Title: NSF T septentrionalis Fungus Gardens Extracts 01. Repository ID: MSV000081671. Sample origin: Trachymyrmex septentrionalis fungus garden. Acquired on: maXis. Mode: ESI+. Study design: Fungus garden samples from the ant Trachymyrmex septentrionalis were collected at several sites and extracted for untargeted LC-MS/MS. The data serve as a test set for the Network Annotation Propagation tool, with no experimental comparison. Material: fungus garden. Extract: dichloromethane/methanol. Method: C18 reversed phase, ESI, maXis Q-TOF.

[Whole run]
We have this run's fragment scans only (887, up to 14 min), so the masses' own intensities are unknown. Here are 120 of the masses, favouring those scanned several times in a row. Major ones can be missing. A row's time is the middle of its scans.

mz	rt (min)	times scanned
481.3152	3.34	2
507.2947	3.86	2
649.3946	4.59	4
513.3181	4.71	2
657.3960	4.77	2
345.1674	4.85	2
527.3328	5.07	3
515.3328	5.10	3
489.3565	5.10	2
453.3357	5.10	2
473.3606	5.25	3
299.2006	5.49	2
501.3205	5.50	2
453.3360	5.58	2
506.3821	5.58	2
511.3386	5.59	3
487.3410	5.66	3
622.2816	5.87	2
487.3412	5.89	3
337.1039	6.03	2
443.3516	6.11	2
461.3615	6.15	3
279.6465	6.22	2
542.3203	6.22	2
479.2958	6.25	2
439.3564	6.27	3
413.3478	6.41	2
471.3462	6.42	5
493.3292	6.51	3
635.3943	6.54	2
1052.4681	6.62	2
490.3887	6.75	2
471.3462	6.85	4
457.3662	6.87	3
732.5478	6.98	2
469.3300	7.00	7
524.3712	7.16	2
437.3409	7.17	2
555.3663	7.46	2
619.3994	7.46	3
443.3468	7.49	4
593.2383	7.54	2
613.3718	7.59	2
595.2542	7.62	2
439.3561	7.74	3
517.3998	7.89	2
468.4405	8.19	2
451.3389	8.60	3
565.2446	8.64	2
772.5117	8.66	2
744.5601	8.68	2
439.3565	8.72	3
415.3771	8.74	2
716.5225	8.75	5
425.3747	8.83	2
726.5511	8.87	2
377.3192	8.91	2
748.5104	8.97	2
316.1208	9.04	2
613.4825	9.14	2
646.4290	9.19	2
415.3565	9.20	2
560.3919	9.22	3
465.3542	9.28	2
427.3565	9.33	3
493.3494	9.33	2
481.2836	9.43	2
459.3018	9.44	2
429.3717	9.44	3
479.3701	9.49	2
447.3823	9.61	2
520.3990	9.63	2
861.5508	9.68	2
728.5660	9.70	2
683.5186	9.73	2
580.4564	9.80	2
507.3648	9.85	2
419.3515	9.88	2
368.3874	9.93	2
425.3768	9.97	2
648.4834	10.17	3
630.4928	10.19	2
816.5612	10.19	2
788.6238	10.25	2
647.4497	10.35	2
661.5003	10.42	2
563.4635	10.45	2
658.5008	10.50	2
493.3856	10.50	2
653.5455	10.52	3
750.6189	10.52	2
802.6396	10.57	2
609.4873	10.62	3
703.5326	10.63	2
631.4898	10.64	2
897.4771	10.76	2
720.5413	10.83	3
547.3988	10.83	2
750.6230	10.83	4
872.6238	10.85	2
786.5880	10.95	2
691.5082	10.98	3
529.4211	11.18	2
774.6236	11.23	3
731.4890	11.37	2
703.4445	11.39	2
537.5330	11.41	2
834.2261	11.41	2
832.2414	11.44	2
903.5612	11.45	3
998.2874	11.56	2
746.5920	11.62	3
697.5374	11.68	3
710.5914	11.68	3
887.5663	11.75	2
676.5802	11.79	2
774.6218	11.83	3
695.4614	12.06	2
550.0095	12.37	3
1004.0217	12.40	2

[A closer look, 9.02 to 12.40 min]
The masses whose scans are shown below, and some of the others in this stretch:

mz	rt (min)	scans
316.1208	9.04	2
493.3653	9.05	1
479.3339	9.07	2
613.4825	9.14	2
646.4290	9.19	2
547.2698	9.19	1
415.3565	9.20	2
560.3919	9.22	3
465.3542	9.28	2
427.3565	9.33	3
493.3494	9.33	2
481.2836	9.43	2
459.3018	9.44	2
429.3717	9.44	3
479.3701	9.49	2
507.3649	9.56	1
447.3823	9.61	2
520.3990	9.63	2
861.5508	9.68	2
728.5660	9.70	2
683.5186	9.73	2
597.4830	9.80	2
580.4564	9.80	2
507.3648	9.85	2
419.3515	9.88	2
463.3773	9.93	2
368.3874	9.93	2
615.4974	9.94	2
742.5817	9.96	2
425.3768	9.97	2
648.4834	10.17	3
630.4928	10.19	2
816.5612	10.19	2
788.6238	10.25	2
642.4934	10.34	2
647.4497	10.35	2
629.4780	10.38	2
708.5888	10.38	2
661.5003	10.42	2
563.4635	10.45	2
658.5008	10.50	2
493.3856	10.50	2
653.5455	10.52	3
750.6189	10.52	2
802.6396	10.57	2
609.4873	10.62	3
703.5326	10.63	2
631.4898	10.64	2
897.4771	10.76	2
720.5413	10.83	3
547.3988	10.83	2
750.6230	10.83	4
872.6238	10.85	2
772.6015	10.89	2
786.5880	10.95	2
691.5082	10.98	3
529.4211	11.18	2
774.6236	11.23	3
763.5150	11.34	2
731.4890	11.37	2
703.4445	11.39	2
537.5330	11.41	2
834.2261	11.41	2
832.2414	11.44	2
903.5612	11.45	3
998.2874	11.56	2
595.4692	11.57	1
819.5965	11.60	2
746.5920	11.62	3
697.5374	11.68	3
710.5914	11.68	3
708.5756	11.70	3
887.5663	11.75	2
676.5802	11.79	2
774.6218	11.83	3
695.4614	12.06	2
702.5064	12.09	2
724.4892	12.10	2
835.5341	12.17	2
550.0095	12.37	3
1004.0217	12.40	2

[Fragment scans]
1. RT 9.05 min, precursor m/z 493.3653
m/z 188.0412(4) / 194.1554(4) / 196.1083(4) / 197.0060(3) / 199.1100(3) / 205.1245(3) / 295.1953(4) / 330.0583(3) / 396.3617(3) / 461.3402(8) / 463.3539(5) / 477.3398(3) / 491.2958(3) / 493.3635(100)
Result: Precursor loses CH2O to 463.3539, CH4O to 461.3402. No formula scored well. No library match.

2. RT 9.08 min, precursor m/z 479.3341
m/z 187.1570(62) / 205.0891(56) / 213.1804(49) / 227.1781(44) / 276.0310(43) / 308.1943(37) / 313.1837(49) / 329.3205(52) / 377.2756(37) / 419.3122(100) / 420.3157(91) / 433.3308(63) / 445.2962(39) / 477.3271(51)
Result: Tentative composition C26H48NaO6+.

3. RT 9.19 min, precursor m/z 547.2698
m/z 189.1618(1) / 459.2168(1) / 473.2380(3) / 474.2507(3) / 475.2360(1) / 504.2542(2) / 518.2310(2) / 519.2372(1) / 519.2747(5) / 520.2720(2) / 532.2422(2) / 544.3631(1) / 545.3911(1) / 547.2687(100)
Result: Precursor loses CO to 519.2747, C2H4 to 519.2372. No formula scored well. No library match.

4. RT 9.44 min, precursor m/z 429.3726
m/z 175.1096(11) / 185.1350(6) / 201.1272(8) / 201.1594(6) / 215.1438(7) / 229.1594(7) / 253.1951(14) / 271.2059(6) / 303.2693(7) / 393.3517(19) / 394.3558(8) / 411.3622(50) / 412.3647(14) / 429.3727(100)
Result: Likely formula C29H48O2 ([M+H]+, ion C29H49O2+). Estimated probability 0.87. Likely class: Steroids and steroid derivatives.
Annotated peaks:
- 429.3727 precursor
- 411.3622 C29H47O+
- 393.3517 C29H45+
- 303.2693 C21H35O+
- 271.2059 C19H27O+
- 229.1594 C16H21O+
- 215.1438 C15H19O+
- 201.1272 C14H17O+

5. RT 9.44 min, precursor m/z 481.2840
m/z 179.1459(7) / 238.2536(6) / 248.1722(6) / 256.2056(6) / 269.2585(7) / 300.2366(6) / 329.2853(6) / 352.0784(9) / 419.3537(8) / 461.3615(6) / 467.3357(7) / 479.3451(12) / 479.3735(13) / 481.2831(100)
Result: Tentative composition C28H43NaO3P+. Another ion of the same compound would help confirm this.

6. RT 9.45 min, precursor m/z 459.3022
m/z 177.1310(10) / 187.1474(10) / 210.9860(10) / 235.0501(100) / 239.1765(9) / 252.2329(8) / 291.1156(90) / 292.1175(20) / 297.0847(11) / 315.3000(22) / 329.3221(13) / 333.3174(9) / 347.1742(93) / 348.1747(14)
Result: Tentative composition C28H44O3P+. This scan alone may not settle the call.

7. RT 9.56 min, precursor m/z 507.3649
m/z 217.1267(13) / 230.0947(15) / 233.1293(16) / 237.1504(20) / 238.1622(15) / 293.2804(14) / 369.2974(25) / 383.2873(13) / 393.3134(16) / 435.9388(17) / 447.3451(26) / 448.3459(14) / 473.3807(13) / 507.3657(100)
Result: Tentative composition C28H52NaO6+.

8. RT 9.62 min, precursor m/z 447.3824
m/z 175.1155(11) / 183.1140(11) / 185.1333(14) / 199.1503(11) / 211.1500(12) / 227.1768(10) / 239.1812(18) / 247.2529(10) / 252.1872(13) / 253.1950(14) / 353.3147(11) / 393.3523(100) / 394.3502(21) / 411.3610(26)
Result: Tentative composition C29H51O3+. This scan alone may not settle the call.

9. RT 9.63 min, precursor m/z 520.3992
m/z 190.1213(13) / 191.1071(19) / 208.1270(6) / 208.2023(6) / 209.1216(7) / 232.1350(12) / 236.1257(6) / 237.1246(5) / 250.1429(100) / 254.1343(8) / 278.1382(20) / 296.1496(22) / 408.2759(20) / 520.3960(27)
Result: Tentative composition C31H54NO5+. This scan alone may not settle the call. Estimated probability 0.77.
Annotated peaks:
- 520.3960 precursor
- 408.2759 C23H38NO5+
- 296.1496 C15H22NO5+
- 278.1382 C15H20NO4+
- 250.1429 C14H20NO3+
- 191.1071 C12H15O2+

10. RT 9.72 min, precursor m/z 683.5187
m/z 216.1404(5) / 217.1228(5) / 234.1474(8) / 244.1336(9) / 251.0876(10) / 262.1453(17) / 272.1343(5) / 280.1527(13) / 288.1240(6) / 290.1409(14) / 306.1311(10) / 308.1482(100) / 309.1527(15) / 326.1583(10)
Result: Tentative composition C38H71N2O8+. Another ion of the same compound would help confirm this. Estimated probability 0.68.
Annotated peaks:
- 326.1583 C16H24NO6+
- 308.1482 C16H22NO5+
- 290.1409 C19H18N2O+•
- 288.1240 C16H18NO4+
- 280.1527 C15H22NO4+
- 272.1343 C9H22NO8+
- 262.1453 C18H18N2+•
- 251.0876 C8H15N2O7+
- 244.1336 C15H18NO2+
- 217.1228 C14H17O2+

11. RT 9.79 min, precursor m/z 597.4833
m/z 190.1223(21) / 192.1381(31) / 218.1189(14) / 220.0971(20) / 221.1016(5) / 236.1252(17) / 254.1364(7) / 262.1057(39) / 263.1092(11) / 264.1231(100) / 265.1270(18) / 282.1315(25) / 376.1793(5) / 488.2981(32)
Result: Tentative composition C34H65N2O6+. Another ion of the same compound would help confirm this. Estimated probability 0.74.
Annotated peaks:
- 264.1231 C14H18NO4+
- 220.0971 C12H14NO3+
- 192.1381 C12H18NO+
- 190.1223 C12H16NO+

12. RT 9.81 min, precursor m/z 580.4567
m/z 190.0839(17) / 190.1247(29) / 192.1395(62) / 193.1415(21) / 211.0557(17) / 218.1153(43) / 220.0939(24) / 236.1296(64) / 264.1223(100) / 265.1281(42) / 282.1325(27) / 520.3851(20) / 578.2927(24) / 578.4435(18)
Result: Tentative composition C34H62NO6+. Another ion of the same compound would help confirm this.

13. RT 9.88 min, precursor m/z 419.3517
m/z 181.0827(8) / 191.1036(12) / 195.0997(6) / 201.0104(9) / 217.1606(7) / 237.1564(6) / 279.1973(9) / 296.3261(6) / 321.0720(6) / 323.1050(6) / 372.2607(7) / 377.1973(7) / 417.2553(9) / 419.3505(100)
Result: Tentative composition C27H47O3+.

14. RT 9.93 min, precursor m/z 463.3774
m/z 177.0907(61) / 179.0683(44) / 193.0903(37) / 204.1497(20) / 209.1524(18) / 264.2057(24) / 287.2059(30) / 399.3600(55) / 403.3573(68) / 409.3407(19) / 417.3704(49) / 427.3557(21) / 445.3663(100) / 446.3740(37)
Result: Composition C29H51O4+; not identified further.

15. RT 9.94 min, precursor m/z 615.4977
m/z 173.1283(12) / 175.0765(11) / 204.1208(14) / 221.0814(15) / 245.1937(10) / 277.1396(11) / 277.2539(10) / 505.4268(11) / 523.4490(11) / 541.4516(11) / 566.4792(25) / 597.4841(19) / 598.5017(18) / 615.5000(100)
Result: Composition C39H67O5+; not identified further. This scan alone may not settle the call.

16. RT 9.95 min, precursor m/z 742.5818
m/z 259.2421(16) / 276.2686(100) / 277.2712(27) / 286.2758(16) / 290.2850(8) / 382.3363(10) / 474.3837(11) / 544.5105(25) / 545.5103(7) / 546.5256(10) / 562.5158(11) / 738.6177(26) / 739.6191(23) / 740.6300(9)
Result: A weak lead: HexCer 36:2;O3, C42H79NO9, [M+H]+. This scan alone may not settle the call. Estimated probability 0.69.
Annotated peaks:
- 546.5256 C36H68NO2+
- 545.5103 C40H65+
- 544.5105 C36H66NO2+
- 290.2850 C20H36N+
- 276.2686 C19H34N+
- 259.2421 C19H31+

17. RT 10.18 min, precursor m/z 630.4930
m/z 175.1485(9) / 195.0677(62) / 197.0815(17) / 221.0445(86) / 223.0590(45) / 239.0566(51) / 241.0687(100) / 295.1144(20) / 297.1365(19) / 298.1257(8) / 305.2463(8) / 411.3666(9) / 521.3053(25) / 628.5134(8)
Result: Tentative composition C35H68NO8+. This scan alone may not settle the call.

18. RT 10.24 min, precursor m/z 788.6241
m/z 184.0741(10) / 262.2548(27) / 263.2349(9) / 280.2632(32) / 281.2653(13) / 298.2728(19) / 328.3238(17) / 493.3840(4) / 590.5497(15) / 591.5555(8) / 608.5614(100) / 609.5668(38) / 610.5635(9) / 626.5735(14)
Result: A weak lead: HexCer 38:1;O4, C44H85NO10, [M+H]+. Estimated probability 0.61.
Annotated peaks:
- 626.5735 C38H76NO5+
- 608.5614 C38H74NO4+
- 590.5497 C38H72NO3+
- 298.2728 C18H36NO2+
- 280.2632 C18H34NO+

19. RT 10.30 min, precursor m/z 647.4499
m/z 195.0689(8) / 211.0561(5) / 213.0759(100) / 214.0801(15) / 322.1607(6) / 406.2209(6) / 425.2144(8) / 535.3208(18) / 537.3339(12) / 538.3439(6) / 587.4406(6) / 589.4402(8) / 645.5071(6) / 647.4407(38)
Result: Likely formula C36H64O8 ([M+Na]+, ion C36H64NaO8+). This scan alone may not settle the call. Estimated probability 0.81.
Annotated peaks:
- 425.2144 C20H34NaO8+
- 213.0759 C10H13O5+

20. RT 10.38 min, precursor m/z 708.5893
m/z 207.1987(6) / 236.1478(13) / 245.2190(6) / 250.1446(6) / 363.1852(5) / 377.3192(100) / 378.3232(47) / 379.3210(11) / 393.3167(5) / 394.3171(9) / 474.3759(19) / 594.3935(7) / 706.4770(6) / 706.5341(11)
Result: Tentative composition C46H78NO4+. This scan alone may not settle the call.

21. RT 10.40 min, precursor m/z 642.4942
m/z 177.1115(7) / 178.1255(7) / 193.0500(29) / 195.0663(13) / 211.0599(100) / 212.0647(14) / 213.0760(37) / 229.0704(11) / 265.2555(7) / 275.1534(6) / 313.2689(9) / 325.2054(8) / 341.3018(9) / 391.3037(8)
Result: Comes out with scan 19, and the two masses fit one molecule, C36H64O8, as [M+Na]+ there and [M+NH4]+ here. The ion is then C36H68NO8+.
Annotated peaks:
- 391.3037 C21H43O6+
- 229.0704 C10H13O6+
- 213.0760 C10H13O5+
- 211.0599 C10H11O5+
- 193.0500 C10H9O4+

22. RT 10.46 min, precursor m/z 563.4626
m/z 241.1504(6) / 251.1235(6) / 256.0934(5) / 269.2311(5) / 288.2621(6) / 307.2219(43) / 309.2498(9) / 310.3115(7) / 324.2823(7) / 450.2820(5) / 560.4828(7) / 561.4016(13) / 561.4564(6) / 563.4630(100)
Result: Tentative composition C33H64NaO5+. Another ion of the same compound would help confirm this.

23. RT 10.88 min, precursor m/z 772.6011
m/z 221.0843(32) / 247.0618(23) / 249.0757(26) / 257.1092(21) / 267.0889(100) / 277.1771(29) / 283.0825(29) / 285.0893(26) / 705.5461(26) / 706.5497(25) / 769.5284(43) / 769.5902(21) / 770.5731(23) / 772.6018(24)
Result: Tentative composition C45H83NNaO7+. Another ion of the same compound would help confirm this.

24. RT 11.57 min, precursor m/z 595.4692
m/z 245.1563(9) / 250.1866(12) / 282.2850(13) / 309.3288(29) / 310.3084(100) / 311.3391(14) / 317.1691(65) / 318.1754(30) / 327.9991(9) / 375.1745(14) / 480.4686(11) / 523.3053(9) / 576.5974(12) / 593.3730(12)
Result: Tentative composition C37H64NaO4+. Another ion of the same compound would help confirm this. Some main peaks are unassigned, so the spectrum may be mixed.

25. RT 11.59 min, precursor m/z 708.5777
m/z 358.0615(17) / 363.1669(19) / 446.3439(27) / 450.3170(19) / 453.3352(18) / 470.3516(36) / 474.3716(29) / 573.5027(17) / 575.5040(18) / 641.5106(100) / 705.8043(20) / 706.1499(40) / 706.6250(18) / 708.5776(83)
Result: Tentative composition C42H78NO7+.

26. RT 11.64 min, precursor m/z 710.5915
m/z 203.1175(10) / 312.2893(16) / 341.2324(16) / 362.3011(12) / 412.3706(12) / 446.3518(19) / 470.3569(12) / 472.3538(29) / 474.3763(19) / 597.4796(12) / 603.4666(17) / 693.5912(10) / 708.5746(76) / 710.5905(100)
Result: Tentative composition C42H80NO7+.

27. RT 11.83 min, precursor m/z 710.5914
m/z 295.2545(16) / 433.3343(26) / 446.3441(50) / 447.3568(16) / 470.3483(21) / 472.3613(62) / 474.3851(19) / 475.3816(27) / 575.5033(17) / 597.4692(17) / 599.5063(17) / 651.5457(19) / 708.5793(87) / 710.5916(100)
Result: Tentative composition C42H80NO7+.

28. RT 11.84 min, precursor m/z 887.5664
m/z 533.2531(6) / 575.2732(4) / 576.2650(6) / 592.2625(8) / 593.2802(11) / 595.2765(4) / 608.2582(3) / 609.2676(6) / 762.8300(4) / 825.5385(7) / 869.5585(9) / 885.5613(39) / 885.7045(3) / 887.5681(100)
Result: Tentative composition C55H75N4O6+.

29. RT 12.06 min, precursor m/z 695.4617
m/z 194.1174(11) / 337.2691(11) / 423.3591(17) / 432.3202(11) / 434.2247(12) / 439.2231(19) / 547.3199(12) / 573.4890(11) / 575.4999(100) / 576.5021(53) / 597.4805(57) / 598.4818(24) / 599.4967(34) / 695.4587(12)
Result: Likely the lipid PA 34:2 (C37H69O8P, [M+Na]+).

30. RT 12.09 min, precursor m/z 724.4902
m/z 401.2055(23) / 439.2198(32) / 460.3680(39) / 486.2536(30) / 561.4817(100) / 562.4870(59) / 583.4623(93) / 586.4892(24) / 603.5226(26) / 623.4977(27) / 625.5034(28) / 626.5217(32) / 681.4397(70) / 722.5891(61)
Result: Tentative composition C38H72NNaO8P+. This scan alone may not settle the call.

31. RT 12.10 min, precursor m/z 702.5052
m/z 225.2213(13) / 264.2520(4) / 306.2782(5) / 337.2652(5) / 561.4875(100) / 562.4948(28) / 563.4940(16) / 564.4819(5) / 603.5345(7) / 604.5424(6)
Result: Level 3: PE 33:2 | C38H72NO8P | [M+H]+. Only the total of carbons and double bonds is known.
Annotated peaks:
- 562.4948 C32H69NO4P+
- 561.4875 C36H65O4+
- 306.2782 C20H36NO+
- 225.2213 C15H29O+

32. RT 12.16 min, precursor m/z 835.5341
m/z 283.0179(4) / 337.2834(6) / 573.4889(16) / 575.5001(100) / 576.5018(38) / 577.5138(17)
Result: Likely the lipid PI 34:2 (C43H79O13P, [M+H]+). Estimated probability 0.74.
Annotated peaks:
- 575.5001 C37H67O4+
- 573.4889 C37H65O4+

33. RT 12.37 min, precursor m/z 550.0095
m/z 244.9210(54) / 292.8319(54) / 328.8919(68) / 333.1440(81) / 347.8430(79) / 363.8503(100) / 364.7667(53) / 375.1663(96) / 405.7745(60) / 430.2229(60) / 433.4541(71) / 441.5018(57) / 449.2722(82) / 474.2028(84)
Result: Reads as inorganic or metal-containing ion. Estimated probability 0.65.

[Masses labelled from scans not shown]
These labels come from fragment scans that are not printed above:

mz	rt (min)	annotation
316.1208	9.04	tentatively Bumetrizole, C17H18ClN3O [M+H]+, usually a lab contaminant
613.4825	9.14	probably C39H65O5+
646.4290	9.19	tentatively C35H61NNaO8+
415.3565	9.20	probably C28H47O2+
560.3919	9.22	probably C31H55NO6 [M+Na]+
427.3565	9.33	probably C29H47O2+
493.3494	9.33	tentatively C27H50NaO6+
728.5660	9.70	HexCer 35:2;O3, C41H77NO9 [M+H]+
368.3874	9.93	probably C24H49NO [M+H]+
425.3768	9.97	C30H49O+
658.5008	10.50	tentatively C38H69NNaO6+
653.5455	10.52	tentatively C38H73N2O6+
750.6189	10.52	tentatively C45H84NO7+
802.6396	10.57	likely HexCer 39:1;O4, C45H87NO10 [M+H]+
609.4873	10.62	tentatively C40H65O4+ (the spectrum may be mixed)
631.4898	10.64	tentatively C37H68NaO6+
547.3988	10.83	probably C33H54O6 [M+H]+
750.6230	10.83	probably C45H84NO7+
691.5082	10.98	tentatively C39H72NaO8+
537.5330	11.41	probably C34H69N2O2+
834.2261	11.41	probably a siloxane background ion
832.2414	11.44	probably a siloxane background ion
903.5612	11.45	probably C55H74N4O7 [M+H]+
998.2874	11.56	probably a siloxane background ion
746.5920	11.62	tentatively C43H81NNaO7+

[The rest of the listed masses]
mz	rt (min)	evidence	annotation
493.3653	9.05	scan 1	unassigned
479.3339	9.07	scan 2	tentatively C26H48NaO6+
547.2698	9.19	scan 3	unassigned
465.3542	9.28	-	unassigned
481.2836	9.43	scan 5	tentatively C28H43NaO3P+
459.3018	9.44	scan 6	tentatively C28H44O3P+
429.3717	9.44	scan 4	probably C29H48O2 [M+H]+
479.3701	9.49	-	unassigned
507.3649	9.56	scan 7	tentatively C28H52NaO6+
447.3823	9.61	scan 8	tentatively C29H51O3+
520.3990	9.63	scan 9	tentatively C31H54NO5+
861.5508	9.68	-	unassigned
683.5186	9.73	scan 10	tentatively C38H71N2O8+
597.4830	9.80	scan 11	tentatively C34H65N2O6+
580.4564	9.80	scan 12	tentatively C34H62NO6+
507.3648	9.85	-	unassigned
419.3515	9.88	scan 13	tentatively C27H47O3+
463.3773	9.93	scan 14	probably C29H51O4+
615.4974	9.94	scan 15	probably C39H67O5+
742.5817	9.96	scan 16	tentatively HexCer 36:2;O3, C42H79NO9 [M+H]+
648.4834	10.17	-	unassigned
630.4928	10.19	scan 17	tentatively C35H68NO8+
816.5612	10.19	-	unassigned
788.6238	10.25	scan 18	tentatively HexCer 38:1;O4, C44H85NO10 [M+H]+
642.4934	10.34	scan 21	probably C36H64O8 [M+NH4]+
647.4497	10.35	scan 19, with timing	probably [M+Na]+ of the molecule that gives 642.4934 (C36H64O8)
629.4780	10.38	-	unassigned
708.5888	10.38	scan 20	tentatively C46H78NO4+
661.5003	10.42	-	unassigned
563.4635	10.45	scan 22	tentatively C33H64NaO5+
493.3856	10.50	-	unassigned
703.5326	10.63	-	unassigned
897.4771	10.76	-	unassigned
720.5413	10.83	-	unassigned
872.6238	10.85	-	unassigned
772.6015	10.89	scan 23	tentatively C45H83NNaO7+
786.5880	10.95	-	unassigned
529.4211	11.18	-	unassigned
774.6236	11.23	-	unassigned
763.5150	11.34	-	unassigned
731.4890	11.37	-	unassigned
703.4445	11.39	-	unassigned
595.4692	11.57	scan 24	tentatively C37H64NaO4+ (the spectrum may be mixed)
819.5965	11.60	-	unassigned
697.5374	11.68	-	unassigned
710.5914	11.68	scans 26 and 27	tentatively C42H80NO7+
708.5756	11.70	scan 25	tentatively C42H78NO7+
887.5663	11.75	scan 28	tentatively C55H75N4O6+
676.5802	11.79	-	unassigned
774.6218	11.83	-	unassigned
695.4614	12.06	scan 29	likely PA 34:2, C37H69O8P [M+Na]+
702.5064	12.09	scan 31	PE 33:2, C38H72NO8P [M+H]+
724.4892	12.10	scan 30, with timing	probably [M+Na]+ of the molecule that gives 702.5064 (PE 33:2)
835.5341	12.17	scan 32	likely PI 34:2, C43H79O13P [M+H]+
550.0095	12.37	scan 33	probably an inorganic or metal-containing ion
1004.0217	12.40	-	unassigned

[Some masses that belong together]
- At 10.34 min, 2 masses probably come from one molecule, C36H64O8: 642.4934 [M+NH4]+ and 647.4497 [M+Na]+.
- At 12.09 min, 2 masses probably come from one molecule, PE 33:2 (C38H72NO8P): 702.5064 [M+H]+ and 724.4892 [M+Na]+.